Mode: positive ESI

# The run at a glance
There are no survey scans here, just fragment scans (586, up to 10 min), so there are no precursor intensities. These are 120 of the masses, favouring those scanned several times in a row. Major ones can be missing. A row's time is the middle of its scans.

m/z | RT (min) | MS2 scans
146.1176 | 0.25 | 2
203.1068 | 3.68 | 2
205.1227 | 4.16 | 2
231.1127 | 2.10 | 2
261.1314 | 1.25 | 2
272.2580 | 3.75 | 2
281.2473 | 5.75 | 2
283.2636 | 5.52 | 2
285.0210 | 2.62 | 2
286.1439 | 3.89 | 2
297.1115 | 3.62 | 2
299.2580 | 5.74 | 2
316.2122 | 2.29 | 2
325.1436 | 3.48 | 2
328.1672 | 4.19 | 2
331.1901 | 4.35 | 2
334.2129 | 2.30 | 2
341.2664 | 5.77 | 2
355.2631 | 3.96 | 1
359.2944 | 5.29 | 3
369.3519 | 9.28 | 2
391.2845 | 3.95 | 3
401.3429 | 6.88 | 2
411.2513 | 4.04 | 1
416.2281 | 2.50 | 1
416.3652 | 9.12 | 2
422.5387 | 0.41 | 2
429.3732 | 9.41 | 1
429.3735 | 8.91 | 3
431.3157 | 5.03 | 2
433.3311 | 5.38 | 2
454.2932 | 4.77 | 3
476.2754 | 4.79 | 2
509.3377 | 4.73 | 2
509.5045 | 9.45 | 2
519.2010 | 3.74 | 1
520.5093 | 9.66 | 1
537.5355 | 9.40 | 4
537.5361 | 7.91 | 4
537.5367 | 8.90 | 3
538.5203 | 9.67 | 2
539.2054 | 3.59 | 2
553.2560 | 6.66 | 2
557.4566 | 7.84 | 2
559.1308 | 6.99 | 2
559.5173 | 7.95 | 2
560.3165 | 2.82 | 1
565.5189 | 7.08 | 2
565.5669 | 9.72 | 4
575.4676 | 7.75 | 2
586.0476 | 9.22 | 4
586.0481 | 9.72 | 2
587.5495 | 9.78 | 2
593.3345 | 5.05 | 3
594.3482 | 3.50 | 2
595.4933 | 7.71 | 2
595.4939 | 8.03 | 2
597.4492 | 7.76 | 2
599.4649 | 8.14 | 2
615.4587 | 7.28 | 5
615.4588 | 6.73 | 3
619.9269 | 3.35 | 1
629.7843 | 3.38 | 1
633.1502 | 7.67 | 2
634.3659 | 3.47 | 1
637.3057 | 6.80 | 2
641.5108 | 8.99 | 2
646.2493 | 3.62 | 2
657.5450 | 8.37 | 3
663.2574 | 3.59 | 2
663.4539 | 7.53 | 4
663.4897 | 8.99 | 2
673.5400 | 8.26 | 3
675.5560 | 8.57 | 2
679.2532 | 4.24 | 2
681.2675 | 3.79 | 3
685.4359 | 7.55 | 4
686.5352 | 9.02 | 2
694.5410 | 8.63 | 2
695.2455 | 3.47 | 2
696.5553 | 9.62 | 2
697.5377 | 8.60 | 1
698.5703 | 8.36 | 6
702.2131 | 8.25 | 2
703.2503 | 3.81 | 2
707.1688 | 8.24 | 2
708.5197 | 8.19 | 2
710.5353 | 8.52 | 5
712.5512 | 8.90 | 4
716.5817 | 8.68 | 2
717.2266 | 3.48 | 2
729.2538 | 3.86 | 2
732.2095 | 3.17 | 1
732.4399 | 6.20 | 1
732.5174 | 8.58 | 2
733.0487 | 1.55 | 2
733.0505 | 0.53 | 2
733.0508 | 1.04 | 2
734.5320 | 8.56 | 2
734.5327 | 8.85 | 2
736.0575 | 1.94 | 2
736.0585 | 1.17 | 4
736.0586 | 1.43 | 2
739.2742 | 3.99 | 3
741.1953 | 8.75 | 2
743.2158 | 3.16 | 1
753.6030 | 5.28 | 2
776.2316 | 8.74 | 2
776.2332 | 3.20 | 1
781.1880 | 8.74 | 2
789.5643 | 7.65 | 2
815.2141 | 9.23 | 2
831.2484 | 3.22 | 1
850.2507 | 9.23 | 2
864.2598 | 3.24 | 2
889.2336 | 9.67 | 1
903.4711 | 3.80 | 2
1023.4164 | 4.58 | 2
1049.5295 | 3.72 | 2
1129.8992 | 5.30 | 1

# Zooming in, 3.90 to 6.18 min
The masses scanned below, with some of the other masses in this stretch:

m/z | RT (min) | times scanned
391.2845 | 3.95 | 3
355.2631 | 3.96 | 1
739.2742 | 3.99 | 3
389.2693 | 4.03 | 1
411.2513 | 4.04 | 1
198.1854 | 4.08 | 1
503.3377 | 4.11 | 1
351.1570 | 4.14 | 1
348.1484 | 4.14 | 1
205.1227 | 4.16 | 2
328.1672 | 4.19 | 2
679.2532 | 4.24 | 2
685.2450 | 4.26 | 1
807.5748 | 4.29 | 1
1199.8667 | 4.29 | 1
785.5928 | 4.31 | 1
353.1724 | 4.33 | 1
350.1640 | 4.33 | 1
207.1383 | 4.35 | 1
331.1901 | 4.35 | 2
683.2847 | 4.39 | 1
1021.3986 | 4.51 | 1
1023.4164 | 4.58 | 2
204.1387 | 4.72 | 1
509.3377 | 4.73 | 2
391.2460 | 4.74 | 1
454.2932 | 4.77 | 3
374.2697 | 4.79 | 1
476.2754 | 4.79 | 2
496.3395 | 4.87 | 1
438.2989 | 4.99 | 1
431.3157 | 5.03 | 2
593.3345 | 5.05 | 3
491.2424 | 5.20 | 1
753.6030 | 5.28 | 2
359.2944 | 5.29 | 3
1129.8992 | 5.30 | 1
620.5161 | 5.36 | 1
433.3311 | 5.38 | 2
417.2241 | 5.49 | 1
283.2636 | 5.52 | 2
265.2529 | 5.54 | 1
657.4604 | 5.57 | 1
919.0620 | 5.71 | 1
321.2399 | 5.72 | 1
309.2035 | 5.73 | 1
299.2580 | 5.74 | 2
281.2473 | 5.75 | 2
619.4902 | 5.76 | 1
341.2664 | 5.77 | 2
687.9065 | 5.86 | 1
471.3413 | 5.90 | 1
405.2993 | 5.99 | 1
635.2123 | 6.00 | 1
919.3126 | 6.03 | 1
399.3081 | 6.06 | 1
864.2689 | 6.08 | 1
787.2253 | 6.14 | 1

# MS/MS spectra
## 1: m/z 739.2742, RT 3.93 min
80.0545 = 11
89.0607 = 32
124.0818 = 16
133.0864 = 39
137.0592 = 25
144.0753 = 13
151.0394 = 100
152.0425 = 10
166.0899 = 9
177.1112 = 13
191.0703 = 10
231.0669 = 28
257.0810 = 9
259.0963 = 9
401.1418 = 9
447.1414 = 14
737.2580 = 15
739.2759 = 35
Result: Fragments with one fitting formula: 133.0864 C6H13O3+. Commonly read as 133.0864 (polyethylene glycol unit), though other structures fit. Formula: undetermined. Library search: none.

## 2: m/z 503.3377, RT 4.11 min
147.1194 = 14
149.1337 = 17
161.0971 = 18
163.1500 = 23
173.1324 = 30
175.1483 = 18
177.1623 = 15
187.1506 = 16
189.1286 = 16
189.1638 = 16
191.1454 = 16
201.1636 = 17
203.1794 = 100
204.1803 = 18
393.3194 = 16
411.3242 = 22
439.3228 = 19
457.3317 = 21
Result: Precursor loses CH2O2 to 457.3317, CH2O2 + H2O to 439.3228. Assigned ions: 203.1794 C15H23+, 173.1324 C13H17+. Tentatively Medicagenic acid, CC1(C)CCC2(C(=O)O)CCC3(C)C(=CCC4C5(C)CC(O)C(O)C(C)(C(=O)O)C5CCC43C)C2C1 (C30H46O6, [M+H]+). Estimated probability 0.68. Class: Prenol lipids.
Structure candidates for C30H46O6 [M+H]+, most likely first:
  Medicagenic acid, CC1(C)CCC2(C(=O)O)CCC3(C)C(=CCC4C5(C)CC(O)C(O)C(C)(C(=O)O)C5CCC43C)C2C1 68%
  other 32%

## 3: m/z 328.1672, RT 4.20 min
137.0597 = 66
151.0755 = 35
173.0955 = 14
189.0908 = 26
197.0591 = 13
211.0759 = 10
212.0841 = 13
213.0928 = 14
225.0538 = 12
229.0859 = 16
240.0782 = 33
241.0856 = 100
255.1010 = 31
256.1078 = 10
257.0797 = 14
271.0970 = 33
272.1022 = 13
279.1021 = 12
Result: Reads as calcium adduct ion (CaC14H28N2O4+). Estimated probability 0.60.

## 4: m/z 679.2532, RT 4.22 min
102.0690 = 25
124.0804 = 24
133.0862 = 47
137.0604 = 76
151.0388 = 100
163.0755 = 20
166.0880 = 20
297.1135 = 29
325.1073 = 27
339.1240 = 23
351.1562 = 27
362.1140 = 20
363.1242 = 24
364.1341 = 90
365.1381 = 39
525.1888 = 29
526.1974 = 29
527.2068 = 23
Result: Fragments with one fitting formula: 137.0604 C8H9O2+, 133.0862 C6H13O3+. Commonly read as 133.0862 (polyethylene glycol unit), though other structures fit. Formula: undetermined. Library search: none.

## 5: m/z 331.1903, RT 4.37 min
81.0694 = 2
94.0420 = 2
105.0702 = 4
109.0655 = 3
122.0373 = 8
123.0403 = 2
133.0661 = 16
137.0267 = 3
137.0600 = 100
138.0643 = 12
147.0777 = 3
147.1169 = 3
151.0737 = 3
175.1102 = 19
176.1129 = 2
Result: [M+H]+ of C20H26O4; a weak lead is dihydroguaiaretic acid, COc1cc(CC(C)C(C)Cc2ccc(O)c(OC)c2)ccc1O or something close to it. This ion alone may not settle the call. Estimated probability 0.51.

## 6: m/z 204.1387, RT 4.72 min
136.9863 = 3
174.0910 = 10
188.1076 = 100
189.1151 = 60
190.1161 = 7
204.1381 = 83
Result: C13H18NO+; most likely C13H17NO as [M+H]+. No structure assigned. A better scan would help confirm this. Estimated probability 0.78.

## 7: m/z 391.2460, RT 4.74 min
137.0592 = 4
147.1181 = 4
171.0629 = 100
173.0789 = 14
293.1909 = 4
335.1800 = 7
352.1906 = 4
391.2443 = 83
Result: Peaks explained: 173.0789 C6H14NaO4+, 171.0629 C6H12NaO4+. C21H36NaO5+; most likely C21H36O5 as [M+Na]+. No structure assigned. Estimated probability 0.76. Class: Benzene and substituted derivatives.

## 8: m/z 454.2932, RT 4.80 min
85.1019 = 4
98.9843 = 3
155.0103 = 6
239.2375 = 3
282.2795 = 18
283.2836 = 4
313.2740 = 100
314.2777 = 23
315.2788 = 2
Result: Fragment formulas: 313.2740 C19H37O3+, 282.2795 C18H36NO+, 155.0103 C3H8O5P+. Lipid: LPE 16:0 (C21H44NO7P, [M+H]+).

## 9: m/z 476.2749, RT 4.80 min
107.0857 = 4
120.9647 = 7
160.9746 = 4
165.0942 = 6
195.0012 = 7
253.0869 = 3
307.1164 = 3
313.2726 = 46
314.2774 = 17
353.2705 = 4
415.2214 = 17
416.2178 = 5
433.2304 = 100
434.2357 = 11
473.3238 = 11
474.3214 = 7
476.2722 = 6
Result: Comes out with scan 8, and together they fit one molecule, C21H44NO7P, as [M+H]+ there and [M+Na]+ here. The ion is then C21H44NNaO7P+.

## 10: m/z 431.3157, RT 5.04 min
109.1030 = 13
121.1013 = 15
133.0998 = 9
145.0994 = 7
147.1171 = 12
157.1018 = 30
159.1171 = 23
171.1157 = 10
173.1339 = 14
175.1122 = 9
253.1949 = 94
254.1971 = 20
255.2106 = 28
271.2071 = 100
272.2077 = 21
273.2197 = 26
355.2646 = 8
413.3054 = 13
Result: Precursor loses H2O to 413.3054. Assigned product ions: 255.2106 C19H27+, 253.1949 C19H25+, 159.1171 C12H15+, 157.1018 C12H13+. C27H43O4+; most likely C27H42O4 as [M+H]+. No structure assigned. Estimated probability 0.96. Class: Steroids and steroid derivatives.

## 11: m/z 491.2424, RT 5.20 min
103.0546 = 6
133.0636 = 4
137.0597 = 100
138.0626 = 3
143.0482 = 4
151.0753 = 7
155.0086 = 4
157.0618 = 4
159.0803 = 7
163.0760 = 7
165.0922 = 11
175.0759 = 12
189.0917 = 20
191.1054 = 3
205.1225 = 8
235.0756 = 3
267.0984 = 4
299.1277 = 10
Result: Assigned ions: 189.0917 C12H13O2+, 175.0759 C11H11O2+, 137.0597 C8H9O2+. Tentative composition C30H35O6+. Estimated probability 0.81.

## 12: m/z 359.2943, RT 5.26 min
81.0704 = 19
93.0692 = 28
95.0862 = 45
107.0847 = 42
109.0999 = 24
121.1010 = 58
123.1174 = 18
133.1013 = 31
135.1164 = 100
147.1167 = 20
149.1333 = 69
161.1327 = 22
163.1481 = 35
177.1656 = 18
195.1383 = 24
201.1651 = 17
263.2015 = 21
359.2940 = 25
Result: Tentatively Lithocholic acid, CC(CCC(=O)O)C1CCC2C3CCC4CC(O)CCC4(C)C3CCC12C (C24H40O3, [M+H-H2O]+). Estimated probability 0.60. Class: Steroids and steroid derivatives.
Structure candidates for C24H40O3 [M+H-H2O]+, most likely first:
  Lithocholic acid, CC(CCC(=O)O)C1CCC2C3CCC4CC(O)CCC4(C)C3CCC12C 60%
  CC(CCC(=O)O)C1CCC2C3CCC4CCCC(O)C4(C)C3CCC12C 4%
  7alpha-Hydroxy-5beta-cholan-24-oic Acid, CC(CCC(=O)O)C1CCC2C3C(O)CC4CCCCC4(C)C3CCC12C 3%
  other 33%

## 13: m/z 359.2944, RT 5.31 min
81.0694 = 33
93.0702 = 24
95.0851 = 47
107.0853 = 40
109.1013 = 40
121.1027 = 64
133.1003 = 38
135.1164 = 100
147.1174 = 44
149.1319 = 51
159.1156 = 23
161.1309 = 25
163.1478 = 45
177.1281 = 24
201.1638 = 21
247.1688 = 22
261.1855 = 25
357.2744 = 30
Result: Assigned product ions: 163.1478 C12H19+, 149.1319 C11H17+, 147.1174 C11H15+, 135.1164 C10H15+, 109.1013 C8H13+, 95.0851 C7H11+. Tentatively Lithocholic acid, CC(CCC(=O)O)C1CCC2C3CCC4CC(O)CCC4(C)C3CCC12C (C24H40O3, [M+H-H2O]+). Estimated probability 0.58. Class: Steroids and steroid derivatives.
Structure candidates for C24H40O3 [M+H-H2O]+, most likely first:
  Lithocholic acid, CC(CCC(=O)O)C1CCC2C3CCC4CC(O)CCC4(C)C3CCC12C 58%
  CC(CCC(=O)O)C1CCC2C3CCC4CCCC(O)C4(C)C3CCC12C 4%
  7alpha-Hydroxy-5beta-cholan-24-oic Acid, CC(CCC(=O)O)C1CCC2C3C(O)CC4CCCCC4(C)C3CCC12C 3%
  other 35%

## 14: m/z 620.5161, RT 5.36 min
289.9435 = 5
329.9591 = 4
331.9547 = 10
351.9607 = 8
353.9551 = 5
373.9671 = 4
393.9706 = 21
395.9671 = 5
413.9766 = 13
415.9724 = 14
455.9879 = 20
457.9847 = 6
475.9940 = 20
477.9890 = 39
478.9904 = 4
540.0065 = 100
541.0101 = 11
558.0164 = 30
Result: Likely inorganic or metal-containing ion. Estimated probability 0.80.

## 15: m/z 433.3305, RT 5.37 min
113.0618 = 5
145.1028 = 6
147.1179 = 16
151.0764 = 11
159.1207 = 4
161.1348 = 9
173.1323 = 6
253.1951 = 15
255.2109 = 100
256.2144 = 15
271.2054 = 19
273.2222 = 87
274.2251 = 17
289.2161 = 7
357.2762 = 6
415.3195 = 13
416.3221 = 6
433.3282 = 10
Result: Precursor loses H2O to 415.3195. C27H45O4+; most likely C27H44O4 as [M+H]+. No structure assigned. A better scan would help confirm this. Estimated probability 0.90.
Structure candidates for C27H44O4 [M+H]+, most likely first:
  Gitogenin, CC1CCC2(OC1)OC1CC3C4CCC5CC(O)C(O)CC5(C)C4CCC3(C)C1C2C 35%
  Rockogenin, CC1CCC2(OC1)OC1CC3C4CCC5CC(O)CCC5(C)C4CC(O)C3(C)C1C2C 6%
  Chlorogenin, CC1CCC2(OC1)OC1CC3C4CC(O)C5CC(O)CCC5(C)C4CCC3(C)C1C2C 5%
  5beta-spirostan-1beta,3alpha-diol, CC1CCC2(OC1)OC1CC3C4CCC5CC(O)CC(O)C5(C)C4CCC3(C)C1C2C 4%
  other 50%

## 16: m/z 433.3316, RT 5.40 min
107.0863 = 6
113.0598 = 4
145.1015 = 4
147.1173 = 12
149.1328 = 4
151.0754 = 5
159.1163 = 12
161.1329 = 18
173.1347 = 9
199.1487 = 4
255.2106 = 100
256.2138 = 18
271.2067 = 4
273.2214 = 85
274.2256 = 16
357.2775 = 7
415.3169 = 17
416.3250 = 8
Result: Peaks explained: 273.2214 C19H29O+, 255.2106 C19H27+. [M+H]+ of C27H44O4; a weak lead is Barbourgenin, CC1C2C(CC3C4CCC5CC(O)CCC5(C)C4CCC32C)OC12CCC(CO)CO2 or something close to it. Estimated probability 0.50.

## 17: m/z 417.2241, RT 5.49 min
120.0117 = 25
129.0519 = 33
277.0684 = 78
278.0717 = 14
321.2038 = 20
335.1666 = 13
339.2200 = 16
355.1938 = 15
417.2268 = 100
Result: Fragments: 321.2038 C17H30NaO4+, 277.0684 C12H14NaO6+, 129.0519 C4H10NaO3+. [M+Na]+ of C22H34O6; a weak lead is CCCCCCCCCCOC(=O)c1ccccc1C(=O)OCCOCCO or something close to it. Estimated probability 0.57. Class: Benzene and substituted derivatives.

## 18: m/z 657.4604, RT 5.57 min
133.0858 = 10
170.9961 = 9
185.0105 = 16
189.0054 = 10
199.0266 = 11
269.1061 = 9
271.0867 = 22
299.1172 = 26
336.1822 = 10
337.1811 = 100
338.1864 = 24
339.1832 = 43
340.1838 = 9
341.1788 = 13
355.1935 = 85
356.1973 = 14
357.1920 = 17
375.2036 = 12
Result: Candidate ion formulas, none certain: C35H66N2O7P+, score 0.58. If right, neutral C35H65N2O7P, [M+H]+. Assuming C35H66N2O7P+: assigned product ions: 375.2036 C17H32N2O5P+, 339.1832 C17H28N2O3P+, 337.1811 C22H25O3+, 185.0105 C6H6N2O3P+. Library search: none.

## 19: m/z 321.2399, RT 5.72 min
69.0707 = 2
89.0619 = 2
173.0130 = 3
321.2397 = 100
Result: The ion is C18H34NaO3+. A better scan would help confirm this.

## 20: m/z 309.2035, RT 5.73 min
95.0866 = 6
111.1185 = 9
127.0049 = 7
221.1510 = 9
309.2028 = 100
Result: Tentatively 2,2,4-Trimethyl-1,3-pentadienol diisobutyrate, CC(C)C(=O)OCC(C)(C)C(OC(=O)C(C)C)C(C)C (C16H30O4, [M+Na]+).

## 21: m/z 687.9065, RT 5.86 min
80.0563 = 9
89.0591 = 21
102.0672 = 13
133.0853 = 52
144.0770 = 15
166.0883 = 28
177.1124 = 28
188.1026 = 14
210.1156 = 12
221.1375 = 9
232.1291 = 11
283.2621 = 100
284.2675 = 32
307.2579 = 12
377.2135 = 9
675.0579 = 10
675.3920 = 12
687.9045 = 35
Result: Fragments with one fitting formula: 144.0770 C5H10N3O2+, 89.0591 C4H9O2+. Commonly read as 89.0591 (polyethylene glycol unit), though other structures fit. Formula: undetermined. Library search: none.

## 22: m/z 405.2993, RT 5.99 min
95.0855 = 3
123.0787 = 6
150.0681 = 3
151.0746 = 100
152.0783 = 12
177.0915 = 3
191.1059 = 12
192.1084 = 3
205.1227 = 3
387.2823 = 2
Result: Tentative composition C25H41O4+. This ion alone may not settle the call. Estimated probability 0.62.

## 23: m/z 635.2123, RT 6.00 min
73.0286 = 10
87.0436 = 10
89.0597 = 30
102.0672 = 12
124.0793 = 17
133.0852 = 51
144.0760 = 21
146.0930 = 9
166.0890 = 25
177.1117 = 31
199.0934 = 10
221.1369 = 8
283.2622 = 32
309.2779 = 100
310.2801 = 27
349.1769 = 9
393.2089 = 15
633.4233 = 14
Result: Fragments with one fitting formula: 89.0597 C4H9O2+, 87.0436 C4H7O2+, 73.0286 C3H5O2+. Commonly read as 89.0597 (polyethylene glycol unit), though other structures fit. Formula: undetermined. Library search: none.

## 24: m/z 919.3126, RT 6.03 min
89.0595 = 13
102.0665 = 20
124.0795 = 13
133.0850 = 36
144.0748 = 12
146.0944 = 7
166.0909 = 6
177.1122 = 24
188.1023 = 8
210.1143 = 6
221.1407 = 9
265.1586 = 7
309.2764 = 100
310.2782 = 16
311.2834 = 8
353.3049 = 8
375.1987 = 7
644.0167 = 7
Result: Fragments with one fitting formula: 102.0665 C3H8N3O+, 89.0595 C4H9O2+. Formula: undetermined. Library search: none.

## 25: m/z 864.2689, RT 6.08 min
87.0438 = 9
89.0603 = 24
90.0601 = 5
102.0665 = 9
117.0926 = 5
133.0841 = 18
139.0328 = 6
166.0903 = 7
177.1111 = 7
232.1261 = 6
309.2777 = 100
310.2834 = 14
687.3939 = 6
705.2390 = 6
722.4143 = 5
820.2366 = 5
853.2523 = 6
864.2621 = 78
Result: Fragments with one fitting formula: 102.0665 C3H8N3O+, 89.0603 C4H9O2+, 87.0438 C4H7O2+. Commonly read as 89.0603 (polyethylene glycol unit), though other structures fit. Formula: undetermined. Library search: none.

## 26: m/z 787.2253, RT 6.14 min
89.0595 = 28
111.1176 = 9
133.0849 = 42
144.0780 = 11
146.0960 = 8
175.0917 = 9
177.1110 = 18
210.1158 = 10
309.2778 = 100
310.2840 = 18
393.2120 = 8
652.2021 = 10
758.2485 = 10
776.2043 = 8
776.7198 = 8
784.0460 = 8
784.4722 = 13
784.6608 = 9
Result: Fragments with one fitting formula: 146.0960 C10H12N+, 111.1176 C8H15+, 89.0595 C4H9O2+. Commonly read as 89.0595 (polyethylene glycol unit), though other structures fit. Formula: undetermined. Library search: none.

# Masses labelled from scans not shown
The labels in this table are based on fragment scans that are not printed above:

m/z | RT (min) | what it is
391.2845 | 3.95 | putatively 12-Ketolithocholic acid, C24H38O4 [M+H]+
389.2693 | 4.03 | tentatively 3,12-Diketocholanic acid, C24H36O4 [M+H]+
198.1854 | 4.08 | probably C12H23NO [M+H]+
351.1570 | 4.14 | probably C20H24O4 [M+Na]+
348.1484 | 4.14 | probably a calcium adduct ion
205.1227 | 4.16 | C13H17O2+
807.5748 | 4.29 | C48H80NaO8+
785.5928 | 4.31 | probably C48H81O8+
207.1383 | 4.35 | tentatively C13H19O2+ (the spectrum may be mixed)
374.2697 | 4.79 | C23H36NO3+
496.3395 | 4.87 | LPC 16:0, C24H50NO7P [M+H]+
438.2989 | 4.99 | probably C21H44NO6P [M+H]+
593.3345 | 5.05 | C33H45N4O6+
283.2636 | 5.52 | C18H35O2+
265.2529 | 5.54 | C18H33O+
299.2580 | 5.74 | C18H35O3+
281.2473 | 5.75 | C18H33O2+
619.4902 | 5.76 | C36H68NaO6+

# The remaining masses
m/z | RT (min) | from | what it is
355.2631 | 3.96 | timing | probably [M+H-2H2O]+ of the molecule that gives 391.2845 (putatively 12-Ketolithocholic acid)
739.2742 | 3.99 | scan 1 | no label
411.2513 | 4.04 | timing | probably [M+Na]+ of the molecule that gives 389.2693 (tentatively 3,12-Diketocholanic acid)
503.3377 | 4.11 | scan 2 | tentatively Medicagenic acid, C30H46O6 [M+H]+
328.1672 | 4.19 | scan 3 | probably a calcium adduct ion
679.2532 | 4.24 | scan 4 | no label
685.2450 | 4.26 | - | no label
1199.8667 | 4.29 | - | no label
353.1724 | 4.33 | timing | probably [M+Na]+ of the molecule that gives 331.1901 (tentatively dihydroguaiaretic acid or an isomer)
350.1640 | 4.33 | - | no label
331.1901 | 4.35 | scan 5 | tentatively dihydroguaiaretic acid or an isomer, C20H26O4 [M+H]+
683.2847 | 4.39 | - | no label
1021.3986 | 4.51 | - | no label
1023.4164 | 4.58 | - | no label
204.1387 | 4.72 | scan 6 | probably C13H17NO [M+H]+
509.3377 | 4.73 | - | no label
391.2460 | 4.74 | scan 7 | probably C21H36O5 [M+Na]+
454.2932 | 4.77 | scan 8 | LPE 16:0, C21H44NO7P [M+H]+
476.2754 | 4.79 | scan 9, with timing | probably [M+Na]+ of the molecule that gives 454.2932 (LPE 16:0)
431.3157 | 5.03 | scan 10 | probably C27H42O4 [M+H]+
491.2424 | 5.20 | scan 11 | tentatively C30H35O6+
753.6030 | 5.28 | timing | probably [2M+H]+ of the molecule that gives 359.2944 (tentatively Lithocholic acid)
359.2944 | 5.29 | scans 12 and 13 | tentatively Lithocholic acid, C24H40O3 [M+H-H2O]+
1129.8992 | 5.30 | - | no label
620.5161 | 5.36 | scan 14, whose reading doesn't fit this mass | no label
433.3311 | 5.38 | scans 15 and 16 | tentatively Barbourgenin or an isomer, C27H44O4 [M+H]+
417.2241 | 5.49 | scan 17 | tentatively CCCCCCCCCCOC(=O)c1ccccc1C(=O)OCCOCCO or an isomer, C22H34O6 [M+Na]+
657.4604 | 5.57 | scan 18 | no label
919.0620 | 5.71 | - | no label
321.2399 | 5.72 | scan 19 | probably C18H34NaO3+
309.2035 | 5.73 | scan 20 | tentatively 2,2,4-Trimethyl-1,3-pentadienol diisobutyrate, C16H30O4 [M+Na]+, usually a lab contaminant
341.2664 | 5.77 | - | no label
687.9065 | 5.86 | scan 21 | no label
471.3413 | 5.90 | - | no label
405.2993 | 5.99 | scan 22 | tentatively C25H41O4+
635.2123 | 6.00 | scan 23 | no label
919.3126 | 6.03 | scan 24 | no label
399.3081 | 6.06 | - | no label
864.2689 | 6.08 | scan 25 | no label
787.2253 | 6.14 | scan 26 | no label

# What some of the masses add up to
- At 3.95 min, 2 masses probably come from one molecule, putatively 12-Ketolithocholic acid (C24H38O4): 391.2845 [M+H]+ and 355.2631 [M+H-2H2O]+.
- At 4.03 min, 2 masses probably come from one molecule, tentatively 3,12-Diketocholanic acid (C24H36O4): 389.2693 [M+H]+ and 411.2513 [M+Na]+.
- At 4.35 min, 2 masses probably come from one molecule, tentatively dihydroguaiaretic acid or an isomer (C20H26O4): 331.1901 [M+H]+ and 353.1724 [M+Na]+.
- At 4.77 min, 2 masses probably come from one molecule, LPE 16:0 (C21H44NO7P): 454.2932 [M+H]+ and 476.2754 [M+Na]+.
- At 5.29 min, 2 masses probably come from one molecule, tentatively Lithocholic acid (C24H40O3): 359.2944 [M+H-H2O]+ and 753.6030 [2M+H]+.